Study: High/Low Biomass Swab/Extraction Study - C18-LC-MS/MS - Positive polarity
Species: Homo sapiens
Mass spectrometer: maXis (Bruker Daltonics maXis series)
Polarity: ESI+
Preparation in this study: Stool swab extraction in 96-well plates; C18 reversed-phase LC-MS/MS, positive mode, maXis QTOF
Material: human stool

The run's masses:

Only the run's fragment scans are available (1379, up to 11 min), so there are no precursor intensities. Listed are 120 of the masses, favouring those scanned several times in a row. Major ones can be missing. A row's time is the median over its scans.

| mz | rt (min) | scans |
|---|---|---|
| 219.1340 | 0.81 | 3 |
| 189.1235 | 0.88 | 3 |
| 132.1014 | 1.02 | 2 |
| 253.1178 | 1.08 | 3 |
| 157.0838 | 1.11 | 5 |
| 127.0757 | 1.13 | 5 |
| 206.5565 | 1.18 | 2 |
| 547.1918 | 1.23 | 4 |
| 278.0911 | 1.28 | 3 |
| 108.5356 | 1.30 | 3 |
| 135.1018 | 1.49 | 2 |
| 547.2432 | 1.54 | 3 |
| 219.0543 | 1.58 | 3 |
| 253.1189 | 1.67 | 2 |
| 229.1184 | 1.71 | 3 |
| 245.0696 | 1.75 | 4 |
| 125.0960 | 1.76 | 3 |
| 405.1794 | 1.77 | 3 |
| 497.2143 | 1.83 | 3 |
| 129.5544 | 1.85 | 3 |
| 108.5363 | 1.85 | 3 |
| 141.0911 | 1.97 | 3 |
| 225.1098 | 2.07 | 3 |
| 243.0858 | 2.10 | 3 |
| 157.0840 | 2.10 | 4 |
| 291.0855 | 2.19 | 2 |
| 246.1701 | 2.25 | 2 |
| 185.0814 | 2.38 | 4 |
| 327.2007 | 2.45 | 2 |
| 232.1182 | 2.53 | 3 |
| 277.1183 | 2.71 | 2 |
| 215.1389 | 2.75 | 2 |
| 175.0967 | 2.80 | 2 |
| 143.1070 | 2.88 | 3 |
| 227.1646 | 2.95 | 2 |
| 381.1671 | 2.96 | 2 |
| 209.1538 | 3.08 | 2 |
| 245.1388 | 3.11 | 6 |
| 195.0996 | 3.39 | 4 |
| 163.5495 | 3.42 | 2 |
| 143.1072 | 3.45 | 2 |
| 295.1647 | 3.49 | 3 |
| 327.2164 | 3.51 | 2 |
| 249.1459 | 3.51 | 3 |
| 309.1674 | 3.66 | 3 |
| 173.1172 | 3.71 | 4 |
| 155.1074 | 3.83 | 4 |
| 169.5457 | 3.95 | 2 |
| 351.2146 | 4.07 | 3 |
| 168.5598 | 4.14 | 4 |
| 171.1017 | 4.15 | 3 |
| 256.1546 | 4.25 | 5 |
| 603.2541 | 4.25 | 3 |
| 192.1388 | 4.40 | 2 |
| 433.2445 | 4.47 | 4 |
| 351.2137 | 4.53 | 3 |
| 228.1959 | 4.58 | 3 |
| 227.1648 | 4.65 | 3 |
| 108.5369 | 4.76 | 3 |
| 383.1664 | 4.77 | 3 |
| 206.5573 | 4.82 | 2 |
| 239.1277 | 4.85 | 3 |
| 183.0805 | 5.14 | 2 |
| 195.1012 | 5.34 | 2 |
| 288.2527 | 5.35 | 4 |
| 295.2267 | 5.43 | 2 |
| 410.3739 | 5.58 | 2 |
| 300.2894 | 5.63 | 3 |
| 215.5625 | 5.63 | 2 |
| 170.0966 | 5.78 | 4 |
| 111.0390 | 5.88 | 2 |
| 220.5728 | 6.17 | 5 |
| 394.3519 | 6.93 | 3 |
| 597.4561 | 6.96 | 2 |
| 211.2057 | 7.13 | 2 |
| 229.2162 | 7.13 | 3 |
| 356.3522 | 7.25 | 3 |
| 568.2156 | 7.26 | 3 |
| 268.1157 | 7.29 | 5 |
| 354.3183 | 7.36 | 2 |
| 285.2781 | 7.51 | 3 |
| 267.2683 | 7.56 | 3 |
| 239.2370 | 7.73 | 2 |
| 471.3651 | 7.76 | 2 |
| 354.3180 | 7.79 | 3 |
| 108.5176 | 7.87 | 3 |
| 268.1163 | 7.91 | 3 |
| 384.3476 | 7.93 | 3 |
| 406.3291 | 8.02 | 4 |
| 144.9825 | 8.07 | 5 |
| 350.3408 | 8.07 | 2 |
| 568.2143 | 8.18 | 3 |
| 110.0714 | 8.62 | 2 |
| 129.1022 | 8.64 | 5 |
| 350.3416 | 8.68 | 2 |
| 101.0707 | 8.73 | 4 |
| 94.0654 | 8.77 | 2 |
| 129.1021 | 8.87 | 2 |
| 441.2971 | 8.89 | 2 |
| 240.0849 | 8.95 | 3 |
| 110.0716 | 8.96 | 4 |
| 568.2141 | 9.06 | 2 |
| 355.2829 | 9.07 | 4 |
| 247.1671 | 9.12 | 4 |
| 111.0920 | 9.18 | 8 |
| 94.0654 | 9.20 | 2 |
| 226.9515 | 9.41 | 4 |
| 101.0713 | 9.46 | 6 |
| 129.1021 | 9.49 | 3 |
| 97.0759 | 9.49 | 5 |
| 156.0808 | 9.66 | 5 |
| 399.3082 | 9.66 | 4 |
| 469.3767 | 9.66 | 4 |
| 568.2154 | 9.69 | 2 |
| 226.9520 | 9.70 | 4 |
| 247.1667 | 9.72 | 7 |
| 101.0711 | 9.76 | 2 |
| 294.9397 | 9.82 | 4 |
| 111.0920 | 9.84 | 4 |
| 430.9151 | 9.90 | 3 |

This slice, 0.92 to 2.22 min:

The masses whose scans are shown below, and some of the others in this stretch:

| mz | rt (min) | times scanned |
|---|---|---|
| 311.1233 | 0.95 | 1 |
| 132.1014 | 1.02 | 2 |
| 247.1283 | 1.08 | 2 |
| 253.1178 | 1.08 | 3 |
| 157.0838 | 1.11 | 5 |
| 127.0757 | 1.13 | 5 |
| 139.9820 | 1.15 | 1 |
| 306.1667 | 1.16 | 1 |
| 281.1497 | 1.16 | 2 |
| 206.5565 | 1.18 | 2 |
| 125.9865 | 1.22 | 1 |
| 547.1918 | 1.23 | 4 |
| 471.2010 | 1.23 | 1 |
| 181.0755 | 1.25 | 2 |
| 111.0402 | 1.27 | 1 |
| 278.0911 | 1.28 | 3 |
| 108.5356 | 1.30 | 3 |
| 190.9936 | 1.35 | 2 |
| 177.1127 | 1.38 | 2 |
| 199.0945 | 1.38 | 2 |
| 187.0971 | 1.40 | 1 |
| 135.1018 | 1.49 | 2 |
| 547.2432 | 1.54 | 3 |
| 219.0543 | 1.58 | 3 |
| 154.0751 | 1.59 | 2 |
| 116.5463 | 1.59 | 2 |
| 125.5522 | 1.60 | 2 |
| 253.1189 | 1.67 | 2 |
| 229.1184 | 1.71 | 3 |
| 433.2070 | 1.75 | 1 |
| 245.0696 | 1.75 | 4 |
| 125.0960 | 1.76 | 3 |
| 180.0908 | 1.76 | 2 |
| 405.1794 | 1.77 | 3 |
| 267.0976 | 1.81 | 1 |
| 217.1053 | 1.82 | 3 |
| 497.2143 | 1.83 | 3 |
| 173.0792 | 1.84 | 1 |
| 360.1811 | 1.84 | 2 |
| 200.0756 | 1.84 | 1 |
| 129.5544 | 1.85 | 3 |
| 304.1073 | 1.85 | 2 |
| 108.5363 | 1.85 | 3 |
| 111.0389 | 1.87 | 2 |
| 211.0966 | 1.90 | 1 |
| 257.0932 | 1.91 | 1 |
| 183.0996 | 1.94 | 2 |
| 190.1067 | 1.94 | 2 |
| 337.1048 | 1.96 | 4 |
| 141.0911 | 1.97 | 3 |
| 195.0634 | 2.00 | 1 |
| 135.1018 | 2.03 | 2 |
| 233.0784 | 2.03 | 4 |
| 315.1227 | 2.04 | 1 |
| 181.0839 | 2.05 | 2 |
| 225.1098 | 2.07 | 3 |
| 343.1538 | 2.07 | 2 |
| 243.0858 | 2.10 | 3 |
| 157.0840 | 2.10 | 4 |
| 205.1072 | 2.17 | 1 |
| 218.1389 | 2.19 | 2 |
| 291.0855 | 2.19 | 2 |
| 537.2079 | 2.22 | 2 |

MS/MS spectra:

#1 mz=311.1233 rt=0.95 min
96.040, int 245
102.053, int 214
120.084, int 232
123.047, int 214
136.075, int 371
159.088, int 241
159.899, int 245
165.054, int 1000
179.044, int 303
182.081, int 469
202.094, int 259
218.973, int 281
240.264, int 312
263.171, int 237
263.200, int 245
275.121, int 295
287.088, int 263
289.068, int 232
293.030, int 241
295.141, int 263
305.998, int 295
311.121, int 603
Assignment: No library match. Formula candidates: C14H19N2O6+ 0.11. Neutral losses: C5H7NO3 to 182.081.

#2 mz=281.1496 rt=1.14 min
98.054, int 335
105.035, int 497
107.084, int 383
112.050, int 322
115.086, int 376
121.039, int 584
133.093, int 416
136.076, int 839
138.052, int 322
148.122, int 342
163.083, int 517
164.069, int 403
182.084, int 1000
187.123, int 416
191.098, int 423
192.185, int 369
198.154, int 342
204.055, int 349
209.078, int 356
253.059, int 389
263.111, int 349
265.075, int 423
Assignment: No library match. Formula candidates: C14H21N2O4+ 0.80. Top candidate: [M+H]+ of C14H20N2O4. If C14H21N2O4+: assigned ions: 187.123 C12H15N2+, 136.076 C8H10NO+, 121.039 C6H5N2O+, 115.086 C5H11N2O+, 107.084 C8H11+, 105.035 C7H5O+.

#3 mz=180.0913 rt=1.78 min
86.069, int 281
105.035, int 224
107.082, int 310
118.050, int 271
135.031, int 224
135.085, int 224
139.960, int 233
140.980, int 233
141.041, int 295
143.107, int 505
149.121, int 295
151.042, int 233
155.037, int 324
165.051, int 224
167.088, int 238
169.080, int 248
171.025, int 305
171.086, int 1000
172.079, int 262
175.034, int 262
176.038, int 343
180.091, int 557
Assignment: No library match. No formula scored well.

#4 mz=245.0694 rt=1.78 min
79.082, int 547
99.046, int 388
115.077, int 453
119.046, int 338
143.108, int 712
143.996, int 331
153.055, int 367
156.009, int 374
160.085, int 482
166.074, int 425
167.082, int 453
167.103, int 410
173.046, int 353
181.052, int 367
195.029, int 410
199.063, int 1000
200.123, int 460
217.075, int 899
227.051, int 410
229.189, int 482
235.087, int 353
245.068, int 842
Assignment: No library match. No formula scored well. Neutral losses: CO to 217.075, CH2O2 to 199.063, CH2O2 + H2O to 181.052.

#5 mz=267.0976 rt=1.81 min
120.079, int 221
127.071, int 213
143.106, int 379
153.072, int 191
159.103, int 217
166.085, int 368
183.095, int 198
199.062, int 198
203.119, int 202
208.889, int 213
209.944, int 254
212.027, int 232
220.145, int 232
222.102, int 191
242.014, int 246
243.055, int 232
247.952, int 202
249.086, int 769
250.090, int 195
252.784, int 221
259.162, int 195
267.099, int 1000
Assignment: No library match. Formula candidates: C12H15N2O5+ 0.73. Top candidate: [M+H]+ of C12H14N2O5. If C12H15N2O5+: assigned product ions: 249.086 C12H13N2O4+, 199.062 C9H11O5+, 166.085 C9H12NO2+, 120.079 C8H10N+. Neutral losses: H2O to 249.086.

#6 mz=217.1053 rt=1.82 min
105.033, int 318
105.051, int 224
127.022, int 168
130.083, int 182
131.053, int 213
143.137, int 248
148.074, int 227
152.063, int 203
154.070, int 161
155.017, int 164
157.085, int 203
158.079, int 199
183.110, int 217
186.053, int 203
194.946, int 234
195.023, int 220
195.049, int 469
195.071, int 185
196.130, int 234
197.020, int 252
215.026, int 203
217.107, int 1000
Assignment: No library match. No formula scored well. Neutral losses: C2H4O2 to 157.085.

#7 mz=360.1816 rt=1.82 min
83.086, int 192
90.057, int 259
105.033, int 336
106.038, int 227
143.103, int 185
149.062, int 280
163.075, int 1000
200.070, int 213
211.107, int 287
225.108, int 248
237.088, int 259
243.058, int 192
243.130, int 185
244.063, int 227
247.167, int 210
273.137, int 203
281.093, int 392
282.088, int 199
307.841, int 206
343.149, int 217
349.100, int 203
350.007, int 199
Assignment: Best ion formula, uncertain: C20H26NO5+. This scan alone may not settle the call. Some main peaks are unassigned, so the spectrum may be mixed.

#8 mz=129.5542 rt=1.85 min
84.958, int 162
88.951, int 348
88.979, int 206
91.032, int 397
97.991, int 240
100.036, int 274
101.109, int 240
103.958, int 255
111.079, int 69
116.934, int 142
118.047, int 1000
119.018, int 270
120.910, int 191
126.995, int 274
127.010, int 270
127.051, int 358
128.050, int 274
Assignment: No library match. No formula scored well.

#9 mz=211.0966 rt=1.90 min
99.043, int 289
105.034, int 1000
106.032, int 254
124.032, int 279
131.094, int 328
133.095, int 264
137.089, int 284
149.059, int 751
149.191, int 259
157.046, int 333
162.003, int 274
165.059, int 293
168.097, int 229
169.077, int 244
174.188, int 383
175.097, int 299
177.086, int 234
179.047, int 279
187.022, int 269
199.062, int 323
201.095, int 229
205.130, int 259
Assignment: Likely formula C11H14O4 ([M+H]+, ion C11H15O4+). Some main peaks are unassigned, so the spectrum may be mixed.

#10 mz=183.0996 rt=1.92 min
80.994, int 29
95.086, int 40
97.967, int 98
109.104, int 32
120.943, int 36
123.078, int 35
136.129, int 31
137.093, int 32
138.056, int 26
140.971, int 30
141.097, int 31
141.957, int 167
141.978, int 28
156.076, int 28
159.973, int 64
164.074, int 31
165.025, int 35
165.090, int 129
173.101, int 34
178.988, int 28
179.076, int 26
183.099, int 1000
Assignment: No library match. No formula scored well. Neutral losses: H2O to 165.090, CH2O2 to 137.093, C2H4O2 to 123.078.

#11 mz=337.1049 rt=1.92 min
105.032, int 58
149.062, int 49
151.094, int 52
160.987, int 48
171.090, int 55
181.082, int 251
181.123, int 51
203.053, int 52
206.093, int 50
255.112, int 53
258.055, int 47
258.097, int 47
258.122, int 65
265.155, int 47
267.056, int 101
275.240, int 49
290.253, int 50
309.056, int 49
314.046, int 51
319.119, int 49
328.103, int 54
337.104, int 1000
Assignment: Best ion formula, uncertain: C18H18NaO5+. Another ion of the same compound would help confirm this.

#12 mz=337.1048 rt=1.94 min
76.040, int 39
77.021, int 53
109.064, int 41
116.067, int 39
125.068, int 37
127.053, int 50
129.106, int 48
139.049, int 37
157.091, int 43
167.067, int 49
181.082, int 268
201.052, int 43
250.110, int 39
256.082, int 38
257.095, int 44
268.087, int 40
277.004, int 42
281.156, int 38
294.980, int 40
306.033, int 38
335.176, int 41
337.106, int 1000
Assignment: Best ion formula, uncertain: C18H18NaO5+. Another ion of the same compound would help confirm this.

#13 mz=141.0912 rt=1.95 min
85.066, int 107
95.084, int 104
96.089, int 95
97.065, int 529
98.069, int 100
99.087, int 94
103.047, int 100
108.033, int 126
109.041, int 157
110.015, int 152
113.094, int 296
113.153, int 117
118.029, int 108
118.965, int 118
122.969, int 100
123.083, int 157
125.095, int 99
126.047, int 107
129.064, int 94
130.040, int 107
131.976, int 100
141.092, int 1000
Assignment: The ion is C8H13O2+.

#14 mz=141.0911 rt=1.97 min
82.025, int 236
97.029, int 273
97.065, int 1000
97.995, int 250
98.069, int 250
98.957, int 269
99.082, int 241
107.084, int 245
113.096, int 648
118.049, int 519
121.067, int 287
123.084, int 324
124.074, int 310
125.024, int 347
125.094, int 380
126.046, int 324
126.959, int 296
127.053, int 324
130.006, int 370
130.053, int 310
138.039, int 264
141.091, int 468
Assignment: The ion is C8H13O2+. Some main peaks are unassigned, so the spectrum may be mixed.

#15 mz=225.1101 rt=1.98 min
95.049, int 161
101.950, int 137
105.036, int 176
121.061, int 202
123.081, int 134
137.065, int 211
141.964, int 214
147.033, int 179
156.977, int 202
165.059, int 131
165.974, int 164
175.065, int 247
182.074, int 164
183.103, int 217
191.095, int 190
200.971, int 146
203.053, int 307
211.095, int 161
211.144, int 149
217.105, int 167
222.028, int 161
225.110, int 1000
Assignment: Best ion formula, uncertain: C10H18NaO4+. This spectrum alone may not be enough to confirm it. Some main peaks are unassigned, so the spectrum may be mixed.

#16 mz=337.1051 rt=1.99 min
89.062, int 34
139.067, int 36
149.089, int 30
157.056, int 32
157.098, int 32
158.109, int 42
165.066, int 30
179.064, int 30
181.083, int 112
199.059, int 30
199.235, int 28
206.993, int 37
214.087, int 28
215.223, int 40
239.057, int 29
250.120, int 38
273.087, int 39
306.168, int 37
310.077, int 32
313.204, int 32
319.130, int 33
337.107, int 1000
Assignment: Best ion formula, uncertain: C18H18NaO5+. Another ion of the same compound would help confirm this.

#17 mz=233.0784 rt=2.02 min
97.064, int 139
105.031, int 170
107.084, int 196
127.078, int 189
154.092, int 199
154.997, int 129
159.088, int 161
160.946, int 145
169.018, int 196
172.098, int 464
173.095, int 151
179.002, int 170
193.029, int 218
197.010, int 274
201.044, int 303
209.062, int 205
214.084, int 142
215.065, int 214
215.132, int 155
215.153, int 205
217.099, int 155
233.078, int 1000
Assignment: The ion is C11H14NaO4+. Another ion of the same compound would help confirm this. Some main peaks are unassigned, so the spectrum may be mixed.

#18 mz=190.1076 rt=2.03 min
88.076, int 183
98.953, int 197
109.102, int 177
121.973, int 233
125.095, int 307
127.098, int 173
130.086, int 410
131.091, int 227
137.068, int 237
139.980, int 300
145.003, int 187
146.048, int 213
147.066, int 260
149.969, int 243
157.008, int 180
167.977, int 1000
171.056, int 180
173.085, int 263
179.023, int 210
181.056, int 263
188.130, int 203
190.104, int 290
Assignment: Best ion formula, uncertain: C8H16NO4+. Some main peaks are unassigned, so the spectrum may be mixed.

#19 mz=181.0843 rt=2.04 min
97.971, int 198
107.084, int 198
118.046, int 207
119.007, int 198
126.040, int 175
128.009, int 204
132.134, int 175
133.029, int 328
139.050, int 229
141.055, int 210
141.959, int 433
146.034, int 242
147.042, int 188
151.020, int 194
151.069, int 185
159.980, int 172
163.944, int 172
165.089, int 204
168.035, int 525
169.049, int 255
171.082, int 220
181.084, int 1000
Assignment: Best ion formula, uncertain: C8H14NaO3+. Another ion of the same compound would help confirm this. Some main peaks are unassigned, so the spectrum may be mixed.

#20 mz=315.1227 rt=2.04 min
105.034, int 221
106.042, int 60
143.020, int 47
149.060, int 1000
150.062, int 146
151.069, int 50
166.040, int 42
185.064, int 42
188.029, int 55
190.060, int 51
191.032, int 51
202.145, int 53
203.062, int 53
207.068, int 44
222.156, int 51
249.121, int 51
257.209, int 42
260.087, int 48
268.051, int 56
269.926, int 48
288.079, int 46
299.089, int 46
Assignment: Tentatively Diethylene glycol dibenzoate, O=C(OCCOCCOC(=O)c1ccccc1)c1ccccc1 (C18H18O5, [M+H]+). (p = 0.54).
Possible structures for C18H18O5 [M+H]+ (probability): 54% Diethylene glycol dibenzoate, O=C(OCCOCCOC(=O)c1ccccc1)c1ccccc1; 46% none of these
Peaks: 149.060 C9H9O2+; 105.034 C7H5O+

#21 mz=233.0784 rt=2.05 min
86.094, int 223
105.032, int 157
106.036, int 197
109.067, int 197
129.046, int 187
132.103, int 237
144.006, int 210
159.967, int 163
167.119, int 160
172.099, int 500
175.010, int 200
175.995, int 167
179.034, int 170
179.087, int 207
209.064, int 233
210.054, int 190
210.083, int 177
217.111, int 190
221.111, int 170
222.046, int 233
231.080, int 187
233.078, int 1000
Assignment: Best ion formula, uncertain: C11H14NaO4+. Another ion of the same compound would help confirm this. Some main peaks are unassigned, so the spectrum may be mixed.

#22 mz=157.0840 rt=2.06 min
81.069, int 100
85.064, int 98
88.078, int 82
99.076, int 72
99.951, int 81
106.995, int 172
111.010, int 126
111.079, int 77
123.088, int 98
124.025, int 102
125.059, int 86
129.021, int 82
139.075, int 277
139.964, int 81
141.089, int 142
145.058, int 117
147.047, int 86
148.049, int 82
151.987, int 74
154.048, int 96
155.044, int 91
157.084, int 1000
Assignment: Best ion formula, uncertain: C6H14NaO3+. Another ion of the same compound would help confirm this.

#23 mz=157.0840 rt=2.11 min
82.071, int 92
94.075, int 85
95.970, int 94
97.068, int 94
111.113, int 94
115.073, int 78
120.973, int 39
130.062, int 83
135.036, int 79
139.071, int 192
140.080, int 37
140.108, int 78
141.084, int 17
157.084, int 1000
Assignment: Best ion formula, uncertain: C6H14NaO3+. Another ion of the same compound would help confirm this.

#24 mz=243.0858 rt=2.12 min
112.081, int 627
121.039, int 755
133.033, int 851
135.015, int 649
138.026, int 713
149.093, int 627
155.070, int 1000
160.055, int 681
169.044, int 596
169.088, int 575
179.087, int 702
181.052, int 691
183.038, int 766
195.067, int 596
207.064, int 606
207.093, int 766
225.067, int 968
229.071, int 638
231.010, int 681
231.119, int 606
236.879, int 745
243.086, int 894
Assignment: Best ion formula, uncertain: C11H15O6+. This scan alone may not settle the call. Some main peaks are unassigned, so the spectrum may be mixed.

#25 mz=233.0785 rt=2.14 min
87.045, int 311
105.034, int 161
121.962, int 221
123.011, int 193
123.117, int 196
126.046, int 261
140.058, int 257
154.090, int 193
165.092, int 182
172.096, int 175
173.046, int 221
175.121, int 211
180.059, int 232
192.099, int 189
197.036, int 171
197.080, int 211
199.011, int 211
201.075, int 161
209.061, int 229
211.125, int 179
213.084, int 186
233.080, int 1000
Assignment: Best ion formula, uncertain: C11H14NaO4+. Another ion of the same compound would help confirm this. Some main peaks are unassigned, so the spectrum may be mixed.

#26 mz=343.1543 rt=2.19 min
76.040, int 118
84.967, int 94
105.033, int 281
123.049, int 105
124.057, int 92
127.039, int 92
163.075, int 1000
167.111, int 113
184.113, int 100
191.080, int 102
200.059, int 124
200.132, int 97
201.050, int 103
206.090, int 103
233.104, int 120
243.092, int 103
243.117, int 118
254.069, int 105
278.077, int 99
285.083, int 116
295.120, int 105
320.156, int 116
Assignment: Best ion formula, uncertain: C20H23O5+. This scan alone may not settle the call. Some main peaks are unassigned, so the spectrum may be mixed.

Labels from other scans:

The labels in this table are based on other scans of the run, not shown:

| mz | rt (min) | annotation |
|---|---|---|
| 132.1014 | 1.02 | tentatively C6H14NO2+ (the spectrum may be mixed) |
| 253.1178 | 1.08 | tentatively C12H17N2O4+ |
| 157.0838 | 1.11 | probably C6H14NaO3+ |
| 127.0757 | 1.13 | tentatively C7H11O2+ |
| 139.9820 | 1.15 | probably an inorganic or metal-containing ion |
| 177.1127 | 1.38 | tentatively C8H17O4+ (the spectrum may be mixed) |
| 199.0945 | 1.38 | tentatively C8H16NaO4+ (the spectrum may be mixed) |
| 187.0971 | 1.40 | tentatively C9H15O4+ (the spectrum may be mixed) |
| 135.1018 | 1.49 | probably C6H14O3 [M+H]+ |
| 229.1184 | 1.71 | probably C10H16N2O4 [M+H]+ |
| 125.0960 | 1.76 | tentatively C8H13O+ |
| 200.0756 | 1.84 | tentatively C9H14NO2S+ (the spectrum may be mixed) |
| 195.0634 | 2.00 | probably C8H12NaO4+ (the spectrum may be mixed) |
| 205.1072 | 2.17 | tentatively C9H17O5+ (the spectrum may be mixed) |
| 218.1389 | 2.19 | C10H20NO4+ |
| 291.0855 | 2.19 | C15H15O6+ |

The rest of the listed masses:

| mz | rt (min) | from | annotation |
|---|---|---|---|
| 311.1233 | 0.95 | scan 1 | no label |
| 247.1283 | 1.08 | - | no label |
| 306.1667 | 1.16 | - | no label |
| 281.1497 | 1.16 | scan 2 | no label |
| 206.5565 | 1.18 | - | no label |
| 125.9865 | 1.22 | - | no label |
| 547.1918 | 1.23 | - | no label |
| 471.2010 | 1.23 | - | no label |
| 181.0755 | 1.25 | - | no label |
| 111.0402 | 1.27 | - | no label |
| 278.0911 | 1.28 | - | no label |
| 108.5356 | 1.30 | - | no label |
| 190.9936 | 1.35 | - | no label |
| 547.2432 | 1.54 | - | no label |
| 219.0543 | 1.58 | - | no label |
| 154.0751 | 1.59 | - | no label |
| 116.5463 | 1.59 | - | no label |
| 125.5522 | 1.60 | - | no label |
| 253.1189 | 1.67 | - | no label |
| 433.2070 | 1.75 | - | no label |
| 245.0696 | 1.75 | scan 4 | no label |
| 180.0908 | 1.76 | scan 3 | no label |
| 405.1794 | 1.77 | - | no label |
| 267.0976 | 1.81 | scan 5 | no label |
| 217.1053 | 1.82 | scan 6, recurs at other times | no label (perhaps background, or a peak's tail) |
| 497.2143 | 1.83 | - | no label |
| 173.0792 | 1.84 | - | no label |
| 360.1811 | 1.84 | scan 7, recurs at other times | tentatively C20H26NO5+ (the spectrum may be mixed) (perhaps background, or a peak's tail) |
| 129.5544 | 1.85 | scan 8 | no label |
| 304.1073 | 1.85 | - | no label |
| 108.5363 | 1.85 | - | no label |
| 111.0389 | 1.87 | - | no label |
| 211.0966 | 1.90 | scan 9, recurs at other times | probably C11H14O4 [M+H]+ (the spectrum may be mixed) (perhaps background, or a peak's tail) |
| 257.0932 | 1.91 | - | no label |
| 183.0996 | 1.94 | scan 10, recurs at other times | no label (perhaps background, or a peak's tail) |
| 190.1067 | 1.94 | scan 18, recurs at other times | tentatively C8H16NO4+ (the spectrum may be mixed) (perhaps background, or a peak's tail) |
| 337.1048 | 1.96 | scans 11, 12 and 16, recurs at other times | tentatively C18H18NaO5+ (perhaps background, or a peak's tail) |
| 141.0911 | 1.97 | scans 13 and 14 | probably C8H13O2+ |
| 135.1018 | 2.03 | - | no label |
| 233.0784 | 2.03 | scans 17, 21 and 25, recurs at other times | probably C11H14NaO4+ (the spectrum may be mixed) (perhaps background, or a peak's tail) |
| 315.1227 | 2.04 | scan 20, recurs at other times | tentatively Diethylene glycol dibenzoate, C18H18O5 [M+H]+, usually a lab contaminant (perhaps background, or a peak's tail) |
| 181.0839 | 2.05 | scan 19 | tentatively C8H14NaO3+ (the spectrum may be mixed) |
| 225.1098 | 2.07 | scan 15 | tentatively C10H18NaO4+ (the spectrum may be mixed) |
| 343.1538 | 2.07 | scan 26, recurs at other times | tentatively C20H23O5+ (the spectrum may be mixed) (perhaps background, or a peak's tail) |
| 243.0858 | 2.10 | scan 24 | tentatively C11H15O6+ (the spectrum may be mixed) |
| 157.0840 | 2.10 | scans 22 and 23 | tentatively C6H14NaO3+ |
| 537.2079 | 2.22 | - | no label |